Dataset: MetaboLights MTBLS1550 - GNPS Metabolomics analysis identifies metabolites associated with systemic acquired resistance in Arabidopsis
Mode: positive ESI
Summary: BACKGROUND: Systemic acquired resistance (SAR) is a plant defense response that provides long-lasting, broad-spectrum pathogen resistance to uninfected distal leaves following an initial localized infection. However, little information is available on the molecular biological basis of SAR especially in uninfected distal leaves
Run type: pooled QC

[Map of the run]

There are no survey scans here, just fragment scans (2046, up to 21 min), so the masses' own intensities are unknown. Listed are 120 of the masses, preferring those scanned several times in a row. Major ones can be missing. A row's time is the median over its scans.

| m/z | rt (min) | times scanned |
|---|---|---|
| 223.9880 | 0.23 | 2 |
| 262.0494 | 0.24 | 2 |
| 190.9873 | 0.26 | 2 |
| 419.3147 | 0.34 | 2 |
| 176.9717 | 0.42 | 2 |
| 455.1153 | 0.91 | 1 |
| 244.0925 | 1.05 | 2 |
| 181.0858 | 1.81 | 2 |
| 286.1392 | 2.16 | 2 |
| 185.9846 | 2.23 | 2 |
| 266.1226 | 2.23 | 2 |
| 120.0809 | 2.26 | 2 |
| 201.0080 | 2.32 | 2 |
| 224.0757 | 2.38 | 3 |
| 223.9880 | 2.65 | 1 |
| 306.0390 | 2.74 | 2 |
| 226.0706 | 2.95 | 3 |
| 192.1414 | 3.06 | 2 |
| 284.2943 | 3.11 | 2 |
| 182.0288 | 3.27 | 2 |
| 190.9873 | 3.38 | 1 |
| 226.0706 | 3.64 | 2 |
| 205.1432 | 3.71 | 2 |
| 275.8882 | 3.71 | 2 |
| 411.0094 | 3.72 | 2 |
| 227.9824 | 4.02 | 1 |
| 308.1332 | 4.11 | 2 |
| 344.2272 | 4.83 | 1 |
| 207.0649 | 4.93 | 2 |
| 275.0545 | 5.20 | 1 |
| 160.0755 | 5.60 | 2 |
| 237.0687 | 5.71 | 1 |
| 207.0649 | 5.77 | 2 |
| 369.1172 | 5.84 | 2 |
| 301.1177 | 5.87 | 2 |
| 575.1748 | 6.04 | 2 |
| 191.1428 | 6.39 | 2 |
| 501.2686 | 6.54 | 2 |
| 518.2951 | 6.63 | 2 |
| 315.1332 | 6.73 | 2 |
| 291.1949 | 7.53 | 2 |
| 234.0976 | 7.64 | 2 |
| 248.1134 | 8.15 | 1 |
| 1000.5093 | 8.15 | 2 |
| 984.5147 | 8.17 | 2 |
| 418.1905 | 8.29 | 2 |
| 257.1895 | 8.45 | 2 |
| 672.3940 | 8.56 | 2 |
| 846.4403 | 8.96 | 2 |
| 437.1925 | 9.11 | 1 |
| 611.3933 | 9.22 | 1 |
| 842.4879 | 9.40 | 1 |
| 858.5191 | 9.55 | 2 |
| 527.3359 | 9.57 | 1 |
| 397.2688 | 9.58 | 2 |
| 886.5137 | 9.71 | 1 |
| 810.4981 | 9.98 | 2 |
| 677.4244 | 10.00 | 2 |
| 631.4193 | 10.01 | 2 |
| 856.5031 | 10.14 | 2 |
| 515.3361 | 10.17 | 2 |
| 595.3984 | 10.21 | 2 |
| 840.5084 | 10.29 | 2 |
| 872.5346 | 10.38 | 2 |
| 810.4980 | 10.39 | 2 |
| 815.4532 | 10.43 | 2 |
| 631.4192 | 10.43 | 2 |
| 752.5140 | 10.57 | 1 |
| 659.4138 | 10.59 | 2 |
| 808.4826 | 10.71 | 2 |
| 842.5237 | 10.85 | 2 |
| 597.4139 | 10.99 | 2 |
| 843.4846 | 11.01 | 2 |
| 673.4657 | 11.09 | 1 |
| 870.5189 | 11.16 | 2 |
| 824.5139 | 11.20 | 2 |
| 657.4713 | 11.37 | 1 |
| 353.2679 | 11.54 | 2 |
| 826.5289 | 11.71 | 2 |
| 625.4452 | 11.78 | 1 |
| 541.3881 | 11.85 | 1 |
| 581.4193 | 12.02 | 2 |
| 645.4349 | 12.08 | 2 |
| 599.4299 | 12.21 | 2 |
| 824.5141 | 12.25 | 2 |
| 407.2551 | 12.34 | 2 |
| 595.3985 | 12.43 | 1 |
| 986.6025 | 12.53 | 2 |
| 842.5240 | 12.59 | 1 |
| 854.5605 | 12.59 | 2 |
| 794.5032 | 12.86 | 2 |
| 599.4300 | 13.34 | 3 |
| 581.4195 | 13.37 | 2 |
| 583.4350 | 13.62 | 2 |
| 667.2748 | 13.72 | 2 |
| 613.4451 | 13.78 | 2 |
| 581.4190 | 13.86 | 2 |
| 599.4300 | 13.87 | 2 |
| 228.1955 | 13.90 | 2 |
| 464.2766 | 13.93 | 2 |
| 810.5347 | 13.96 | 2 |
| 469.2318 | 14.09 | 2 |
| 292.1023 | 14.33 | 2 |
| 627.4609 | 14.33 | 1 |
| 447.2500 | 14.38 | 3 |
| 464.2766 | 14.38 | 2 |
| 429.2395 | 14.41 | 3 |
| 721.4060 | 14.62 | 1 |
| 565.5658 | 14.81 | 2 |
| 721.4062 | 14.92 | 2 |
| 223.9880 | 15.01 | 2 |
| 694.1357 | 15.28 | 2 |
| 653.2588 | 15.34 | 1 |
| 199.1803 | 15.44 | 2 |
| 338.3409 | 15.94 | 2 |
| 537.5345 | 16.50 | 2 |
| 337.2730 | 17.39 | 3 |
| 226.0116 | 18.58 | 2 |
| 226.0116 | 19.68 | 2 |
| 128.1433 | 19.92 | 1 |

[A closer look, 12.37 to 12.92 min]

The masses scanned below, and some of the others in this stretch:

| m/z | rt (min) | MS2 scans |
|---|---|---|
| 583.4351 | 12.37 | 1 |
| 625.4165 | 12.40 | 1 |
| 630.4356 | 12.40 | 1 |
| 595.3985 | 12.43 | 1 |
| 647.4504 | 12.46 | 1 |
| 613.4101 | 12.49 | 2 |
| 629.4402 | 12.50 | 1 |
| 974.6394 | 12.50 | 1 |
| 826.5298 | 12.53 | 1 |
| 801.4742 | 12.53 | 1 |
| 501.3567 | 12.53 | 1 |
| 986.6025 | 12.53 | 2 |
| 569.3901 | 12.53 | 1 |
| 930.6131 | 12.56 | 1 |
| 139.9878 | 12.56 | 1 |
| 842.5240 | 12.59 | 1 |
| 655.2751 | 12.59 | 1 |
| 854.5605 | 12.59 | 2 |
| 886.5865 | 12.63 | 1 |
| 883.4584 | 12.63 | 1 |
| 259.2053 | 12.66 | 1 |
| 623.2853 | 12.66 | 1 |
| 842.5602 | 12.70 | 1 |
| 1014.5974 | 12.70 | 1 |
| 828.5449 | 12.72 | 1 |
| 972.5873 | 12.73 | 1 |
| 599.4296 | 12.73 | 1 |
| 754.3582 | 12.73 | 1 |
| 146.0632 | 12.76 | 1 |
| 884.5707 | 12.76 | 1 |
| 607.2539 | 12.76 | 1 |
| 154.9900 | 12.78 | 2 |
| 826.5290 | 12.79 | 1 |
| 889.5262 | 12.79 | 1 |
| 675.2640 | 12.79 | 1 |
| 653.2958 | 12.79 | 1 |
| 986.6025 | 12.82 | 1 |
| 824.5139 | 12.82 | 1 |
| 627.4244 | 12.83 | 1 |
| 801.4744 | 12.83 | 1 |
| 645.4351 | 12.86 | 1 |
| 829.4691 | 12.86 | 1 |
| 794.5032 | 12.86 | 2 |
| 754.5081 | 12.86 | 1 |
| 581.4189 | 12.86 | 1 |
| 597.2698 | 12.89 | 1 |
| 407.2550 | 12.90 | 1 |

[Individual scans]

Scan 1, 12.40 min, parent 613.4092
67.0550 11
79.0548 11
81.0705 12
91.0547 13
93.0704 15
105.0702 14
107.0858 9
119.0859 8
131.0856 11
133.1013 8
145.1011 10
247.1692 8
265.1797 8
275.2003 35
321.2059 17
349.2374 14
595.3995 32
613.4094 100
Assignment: The ion is best explained as C37H57O7+.

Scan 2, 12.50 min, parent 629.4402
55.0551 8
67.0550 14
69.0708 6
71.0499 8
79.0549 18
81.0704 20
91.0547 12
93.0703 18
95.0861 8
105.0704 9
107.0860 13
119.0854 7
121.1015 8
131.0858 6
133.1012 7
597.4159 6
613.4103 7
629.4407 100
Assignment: Peaks explained: 107.0860 C8H11+, 93.0703 C7H9+, 91.0547 C7H7+, 81.0704 C6H9+, 79.0549 C6H7+, 67.0550 C5H7+. The ion is best explained as C38H61O7+.

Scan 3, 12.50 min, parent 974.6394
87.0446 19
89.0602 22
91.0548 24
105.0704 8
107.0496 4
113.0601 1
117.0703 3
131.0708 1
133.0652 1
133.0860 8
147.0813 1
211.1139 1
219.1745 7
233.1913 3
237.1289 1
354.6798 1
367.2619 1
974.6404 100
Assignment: Low-mass fragments fit 133.0860 C6H13O3+, 105.0704 C8H9+, 91.0548 C7H7+, 89.0602 C4H9O2+, 87.0446 C4H7O2+. Often a marker: 133.0860 (polyethylene glycol unit), 91.0548 (benzyl or tropylium), 89.0602 (polyethylene glycol unit); isomers are possible.

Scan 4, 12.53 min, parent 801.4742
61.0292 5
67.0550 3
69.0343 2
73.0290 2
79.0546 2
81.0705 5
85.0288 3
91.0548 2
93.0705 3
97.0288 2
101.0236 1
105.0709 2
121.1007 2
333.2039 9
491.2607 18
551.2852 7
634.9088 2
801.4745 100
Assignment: Low-mass fragments fit 97.0288 C5H5O2+, 93.0705 C7H9+, 85.0288 C4H5O2+, 81.0705 C6H9+, 73.0290 C3H5O2+.

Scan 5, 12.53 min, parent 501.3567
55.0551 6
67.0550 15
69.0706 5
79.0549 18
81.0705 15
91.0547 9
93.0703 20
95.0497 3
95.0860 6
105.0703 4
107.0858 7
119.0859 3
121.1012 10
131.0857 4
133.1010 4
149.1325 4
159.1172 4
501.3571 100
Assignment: Best ion formula, uncertain: C31H49O5+.

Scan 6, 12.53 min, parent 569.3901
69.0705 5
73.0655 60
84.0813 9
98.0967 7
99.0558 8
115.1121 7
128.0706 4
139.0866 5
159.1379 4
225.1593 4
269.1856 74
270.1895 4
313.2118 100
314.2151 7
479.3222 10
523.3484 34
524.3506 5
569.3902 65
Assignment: Low-mass fragments fit 115.1121 C7H15O+, 99.0558 C4H7N2O+, 98.0967 C6H12N+, 84.0813 C5H10N+, 73.0655 C4H9O+. Ranked ion formulas (unconfirmed): C29H53N4O7+ 0.21.

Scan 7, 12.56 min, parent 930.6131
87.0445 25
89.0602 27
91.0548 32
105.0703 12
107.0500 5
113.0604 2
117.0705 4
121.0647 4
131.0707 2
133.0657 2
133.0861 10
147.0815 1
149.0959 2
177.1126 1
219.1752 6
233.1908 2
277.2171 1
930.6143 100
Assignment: Peaks explained: 91.0548 C7H7+, 89.0602 C4H9O2+, 87.0445 C4H7O2+. Ion C49H88NO15+, likely [M+NH4]+ of C49H84O15; structure open.

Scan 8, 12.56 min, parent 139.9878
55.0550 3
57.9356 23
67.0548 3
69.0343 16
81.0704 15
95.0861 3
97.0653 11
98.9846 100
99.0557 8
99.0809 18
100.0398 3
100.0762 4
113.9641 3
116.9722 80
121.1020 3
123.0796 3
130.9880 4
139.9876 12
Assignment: Unknown.

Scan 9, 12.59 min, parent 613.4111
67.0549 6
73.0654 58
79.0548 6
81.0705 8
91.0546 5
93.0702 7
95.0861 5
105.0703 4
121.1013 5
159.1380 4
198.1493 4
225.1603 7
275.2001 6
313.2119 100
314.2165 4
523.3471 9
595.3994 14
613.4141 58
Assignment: Low-mass fragments fit 93.0702 C7H9+, 81.0705 C6H9+, 79.0548 C6H7+, 73.0654 C4H9O+, 67.0549 C5H7+.

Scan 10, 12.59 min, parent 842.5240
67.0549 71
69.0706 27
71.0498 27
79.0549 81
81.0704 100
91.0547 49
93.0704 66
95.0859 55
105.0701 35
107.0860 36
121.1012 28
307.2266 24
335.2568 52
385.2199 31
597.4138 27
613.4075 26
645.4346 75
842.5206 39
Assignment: Low-mass fragments fit 95.0859 C7H11+, 93.0704 C7H9+, 91.0547 C7H7+, 81.0704 C6H9+, 79.0549 C6H7+. Often a marker: 91.0547 (benzyl or tropylium); isomers are possible.

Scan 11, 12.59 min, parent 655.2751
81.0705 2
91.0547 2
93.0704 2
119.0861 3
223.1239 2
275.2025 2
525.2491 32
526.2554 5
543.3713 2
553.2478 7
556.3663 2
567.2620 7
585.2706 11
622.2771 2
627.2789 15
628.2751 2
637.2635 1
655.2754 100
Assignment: Low-mass fragments fit 119.0861 C9H11+, 93.0704 C7H9+, 91.0547 C7H7+, 81.0705 C6H9+.

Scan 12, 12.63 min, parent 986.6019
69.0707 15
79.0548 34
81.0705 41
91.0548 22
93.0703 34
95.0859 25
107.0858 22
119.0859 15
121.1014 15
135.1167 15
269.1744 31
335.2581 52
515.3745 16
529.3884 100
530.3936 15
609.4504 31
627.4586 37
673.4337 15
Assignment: Low-mass fragments fit 107.0858 C8H11+, 95.0859 C7H11+, 93.0703 C7H9+, 81.0705 C6H9+, 79.0548 C6H7+.

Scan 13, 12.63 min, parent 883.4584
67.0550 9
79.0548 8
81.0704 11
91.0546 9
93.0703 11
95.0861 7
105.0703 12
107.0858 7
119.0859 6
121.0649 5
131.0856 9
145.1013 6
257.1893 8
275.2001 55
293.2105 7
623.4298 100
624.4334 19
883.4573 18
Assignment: Low-mass fragments fit 131.0856 C10H11+, 105.0703 C8H9+, 93.0703 C7H9+, 91.0546 C7H7+, 81.0704 C6H9+.

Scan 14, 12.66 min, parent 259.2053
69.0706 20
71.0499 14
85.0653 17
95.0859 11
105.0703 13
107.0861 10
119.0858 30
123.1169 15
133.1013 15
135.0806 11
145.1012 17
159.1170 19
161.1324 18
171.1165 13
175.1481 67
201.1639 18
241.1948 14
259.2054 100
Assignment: Composition C18H27O+; not identified further.

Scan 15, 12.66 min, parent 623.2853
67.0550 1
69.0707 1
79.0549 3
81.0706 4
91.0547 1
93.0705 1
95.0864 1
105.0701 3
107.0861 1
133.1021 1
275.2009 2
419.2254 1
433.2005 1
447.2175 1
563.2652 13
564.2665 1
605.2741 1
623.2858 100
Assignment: Neutral losses: C2H4O2 to 563.2652. Low-mass fragments fit 107.0861 C8H11+, 105.0701 C8H9+, 93.0705 C7H9+, 81.0706 C6H9+, 79.0549 C6H7+. Ranked ion formulas (unconfirmed): C35H43O10+ 0.72; C36H39N4O6+ 0.28. The first would be C35H42O10 as [M+H]+.

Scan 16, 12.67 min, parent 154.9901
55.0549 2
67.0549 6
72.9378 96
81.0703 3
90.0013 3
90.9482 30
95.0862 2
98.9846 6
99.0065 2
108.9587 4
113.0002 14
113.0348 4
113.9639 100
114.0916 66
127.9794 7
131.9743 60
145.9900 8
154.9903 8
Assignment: Likely iron adduct ion: FeC4H7N2O+.

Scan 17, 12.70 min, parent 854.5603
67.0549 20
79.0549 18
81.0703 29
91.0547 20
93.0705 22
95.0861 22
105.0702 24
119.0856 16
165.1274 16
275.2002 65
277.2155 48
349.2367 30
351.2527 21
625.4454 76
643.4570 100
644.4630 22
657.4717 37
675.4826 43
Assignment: Low-mass fragments fit 105.0702 C8H9+, 95.0861 C7H11+, 93.0705 C7H9+, 91.0547 C7H7+, 81.0703 C6H9+. Often a marker: 91.0547 (benzyl or tropylium); isomers are possible.

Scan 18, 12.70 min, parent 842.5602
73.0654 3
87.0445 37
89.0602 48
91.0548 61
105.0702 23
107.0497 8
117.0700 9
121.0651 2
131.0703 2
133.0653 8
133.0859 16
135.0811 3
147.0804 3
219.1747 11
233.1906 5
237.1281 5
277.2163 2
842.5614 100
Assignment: Peaks explained: 105.0702 C8H9+, 91.0548 C7H7+, 87.0445 C4H7O2+. Ion C45H80NO13+, likely [M+NH4]+ of C45H76O13; structure open.

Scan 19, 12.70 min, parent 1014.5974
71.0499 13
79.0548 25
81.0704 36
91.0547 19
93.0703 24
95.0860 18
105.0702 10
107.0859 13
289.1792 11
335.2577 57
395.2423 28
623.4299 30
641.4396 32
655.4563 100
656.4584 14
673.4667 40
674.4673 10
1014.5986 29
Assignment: Fragment formulas: 673.4667 C40H65O8+, 655.4563 C40H63O7+, 335.2577 C21H35O3+, 81.0704 C6H9+. Best ion formula, uncertain: C52H88NO18+.

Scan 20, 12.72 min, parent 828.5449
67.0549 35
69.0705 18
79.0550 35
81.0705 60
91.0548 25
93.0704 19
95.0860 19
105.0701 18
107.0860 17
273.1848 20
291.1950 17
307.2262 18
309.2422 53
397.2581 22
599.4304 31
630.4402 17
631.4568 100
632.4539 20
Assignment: Low-mass fragments fit 105.0701 C8H9+, 95.0860 C7H11+, 93.0704 C7H9+, 91.0548 C7H7+, 81.0705 C6H9+. Often a marker: 91.0548 (benzyl or tropylium); isomers are possible.

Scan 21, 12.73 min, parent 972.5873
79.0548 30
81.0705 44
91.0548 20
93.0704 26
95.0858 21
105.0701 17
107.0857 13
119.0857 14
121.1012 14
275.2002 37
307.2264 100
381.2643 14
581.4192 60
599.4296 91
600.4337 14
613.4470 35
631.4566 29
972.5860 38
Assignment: Best ion formula, uncertain: C50H86NO17+.

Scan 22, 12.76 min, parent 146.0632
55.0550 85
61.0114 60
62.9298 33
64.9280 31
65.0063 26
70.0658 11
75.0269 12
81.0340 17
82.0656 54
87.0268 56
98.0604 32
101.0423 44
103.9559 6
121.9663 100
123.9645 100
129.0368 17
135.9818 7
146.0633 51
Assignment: Neutral losses: NH3 to 129.0368, CH3NO to 101.0423, CH4S to 98.0604. Assigned ions: 87.0268 C4H7S+, 61.0114 C2H5S+, 55.0550 C4H7+. Composition C6H12NOS+; not identified further.

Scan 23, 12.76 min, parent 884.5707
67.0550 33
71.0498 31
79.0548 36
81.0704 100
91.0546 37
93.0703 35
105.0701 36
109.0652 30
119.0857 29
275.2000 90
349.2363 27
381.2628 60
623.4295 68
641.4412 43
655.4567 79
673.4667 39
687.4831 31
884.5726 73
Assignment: Ion C47H82NO14+, likely [M+NH4]+ of C47H78O14; structure open.

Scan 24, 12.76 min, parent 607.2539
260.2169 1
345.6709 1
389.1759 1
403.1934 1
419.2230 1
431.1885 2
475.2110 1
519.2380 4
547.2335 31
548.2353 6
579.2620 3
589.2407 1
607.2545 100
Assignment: Neutral losses: C2H4O2 to 547.2335. Ranked ion formulas (unconfirmed): C35H35N4O6+ 0.29.

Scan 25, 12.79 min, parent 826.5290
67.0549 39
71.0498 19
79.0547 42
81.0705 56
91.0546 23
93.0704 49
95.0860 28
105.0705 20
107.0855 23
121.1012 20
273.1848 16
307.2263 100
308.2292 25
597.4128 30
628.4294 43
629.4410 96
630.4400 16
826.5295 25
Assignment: Low-mass fragments fit 107.0855 C8H11+, 95.0860 C7H11+, 93.0704 C7H9+, 81.0705 C6H9+, 79.0547 C6H7+.

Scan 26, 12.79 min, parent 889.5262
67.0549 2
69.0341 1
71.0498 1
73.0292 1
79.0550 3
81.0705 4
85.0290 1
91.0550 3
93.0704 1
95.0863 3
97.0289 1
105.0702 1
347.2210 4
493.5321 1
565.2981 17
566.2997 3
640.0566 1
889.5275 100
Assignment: Elutes with scan 23, and the two masses fit one molecule, C47H78O14, as [M+NH4]+ there and [M+Na]+ here. The ion is then C47H78NaO14+.

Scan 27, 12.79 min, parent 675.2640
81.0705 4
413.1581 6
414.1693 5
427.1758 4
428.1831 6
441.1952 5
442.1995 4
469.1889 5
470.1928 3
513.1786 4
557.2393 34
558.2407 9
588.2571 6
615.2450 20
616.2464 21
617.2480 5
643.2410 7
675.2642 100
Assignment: Neutral losses: CH4O to 643.2410, C2H4O2 to 615.2450. Low-mass fragments fit 81.0705 C6H9+.

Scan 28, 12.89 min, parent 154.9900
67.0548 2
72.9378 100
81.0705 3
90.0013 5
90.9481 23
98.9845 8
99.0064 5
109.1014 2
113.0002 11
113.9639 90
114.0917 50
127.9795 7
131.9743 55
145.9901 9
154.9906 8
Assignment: Likely inorganic or metal-containing ion.

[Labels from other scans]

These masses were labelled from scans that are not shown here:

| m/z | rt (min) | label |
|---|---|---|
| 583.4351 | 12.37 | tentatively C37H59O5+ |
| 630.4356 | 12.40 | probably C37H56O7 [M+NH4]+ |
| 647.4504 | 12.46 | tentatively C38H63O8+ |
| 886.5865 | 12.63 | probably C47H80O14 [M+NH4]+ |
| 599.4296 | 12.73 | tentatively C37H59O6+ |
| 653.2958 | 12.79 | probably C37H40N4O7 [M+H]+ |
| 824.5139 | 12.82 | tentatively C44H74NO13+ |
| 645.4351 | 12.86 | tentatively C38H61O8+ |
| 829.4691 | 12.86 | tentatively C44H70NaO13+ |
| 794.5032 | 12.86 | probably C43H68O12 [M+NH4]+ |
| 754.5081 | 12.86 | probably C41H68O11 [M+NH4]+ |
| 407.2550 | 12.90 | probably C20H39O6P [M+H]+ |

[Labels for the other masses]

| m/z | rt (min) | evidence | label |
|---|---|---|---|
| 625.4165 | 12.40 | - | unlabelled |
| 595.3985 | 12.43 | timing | probably [M+H-H2O]+ of the molecule that gives 630.4356 (C37H56O7) |
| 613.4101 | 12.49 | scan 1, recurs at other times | C37H57O7+ (perhaps background, or a peak's tail) |
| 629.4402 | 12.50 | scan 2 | C38H61O7+ |
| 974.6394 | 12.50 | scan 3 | unlabelled |
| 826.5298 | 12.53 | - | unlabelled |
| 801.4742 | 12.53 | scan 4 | unlabelled |
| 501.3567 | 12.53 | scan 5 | tentatively C31H49O5+ |
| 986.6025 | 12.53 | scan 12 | unlabelled |
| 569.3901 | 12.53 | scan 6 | unlabelled |
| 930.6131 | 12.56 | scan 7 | probably C49H84O15 [M+NH4]+ |
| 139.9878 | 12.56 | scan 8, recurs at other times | unlabelled (perhaps background, or a peak's tail) |
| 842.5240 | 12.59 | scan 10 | unlabelled |
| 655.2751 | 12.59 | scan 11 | unlabelled |
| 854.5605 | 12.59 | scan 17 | unlabelled |
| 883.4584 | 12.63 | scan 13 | unlabelled |
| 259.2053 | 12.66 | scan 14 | C18H27O+ |
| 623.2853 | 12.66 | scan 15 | unlabelled |
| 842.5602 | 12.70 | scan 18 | probably C45H76O13 [M+NH4]+ |
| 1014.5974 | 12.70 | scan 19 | tentatively C52H88NO18+ |
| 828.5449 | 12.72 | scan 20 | unlabelled |
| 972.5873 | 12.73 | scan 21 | tentatively C50H86NO17+ |
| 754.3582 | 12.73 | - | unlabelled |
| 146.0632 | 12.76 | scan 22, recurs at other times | C6H12NOS+ (perhaps background, or a peak's tail) |
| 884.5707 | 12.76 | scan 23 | probably C47H78O14 [M+NH4]+ |
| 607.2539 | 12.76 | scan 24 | unlabelled |
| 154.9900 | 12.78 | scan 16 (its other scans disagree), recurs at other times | probably an iron adduct ion (perhaps background, or a peak's tail) |
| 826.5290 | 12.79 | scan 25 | unlabelled |
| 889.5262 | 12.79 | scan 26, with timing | probably [M+Na]+ of the molecule that gives 884.5707 (C47H78O14) |
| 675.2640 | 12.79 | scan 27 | unlabelled |
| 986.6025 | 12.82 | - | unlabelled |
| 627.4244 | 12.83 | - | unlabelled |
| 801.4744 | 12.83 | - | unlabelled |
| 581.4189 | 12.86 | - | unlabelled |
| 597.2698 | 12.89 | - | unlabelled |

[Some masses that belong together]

- At 12.40 min, 2 masses probably come from one molecule, C37H56O7: 630.4356 [M+NH4]+ and 595.3985 [M+H-H2O]+.
- At 12.76 min, 2 masses probably come from one molecule, C47H78O14: 884.5707 [M+NH4]+ and 889.5262 [M+Na]+.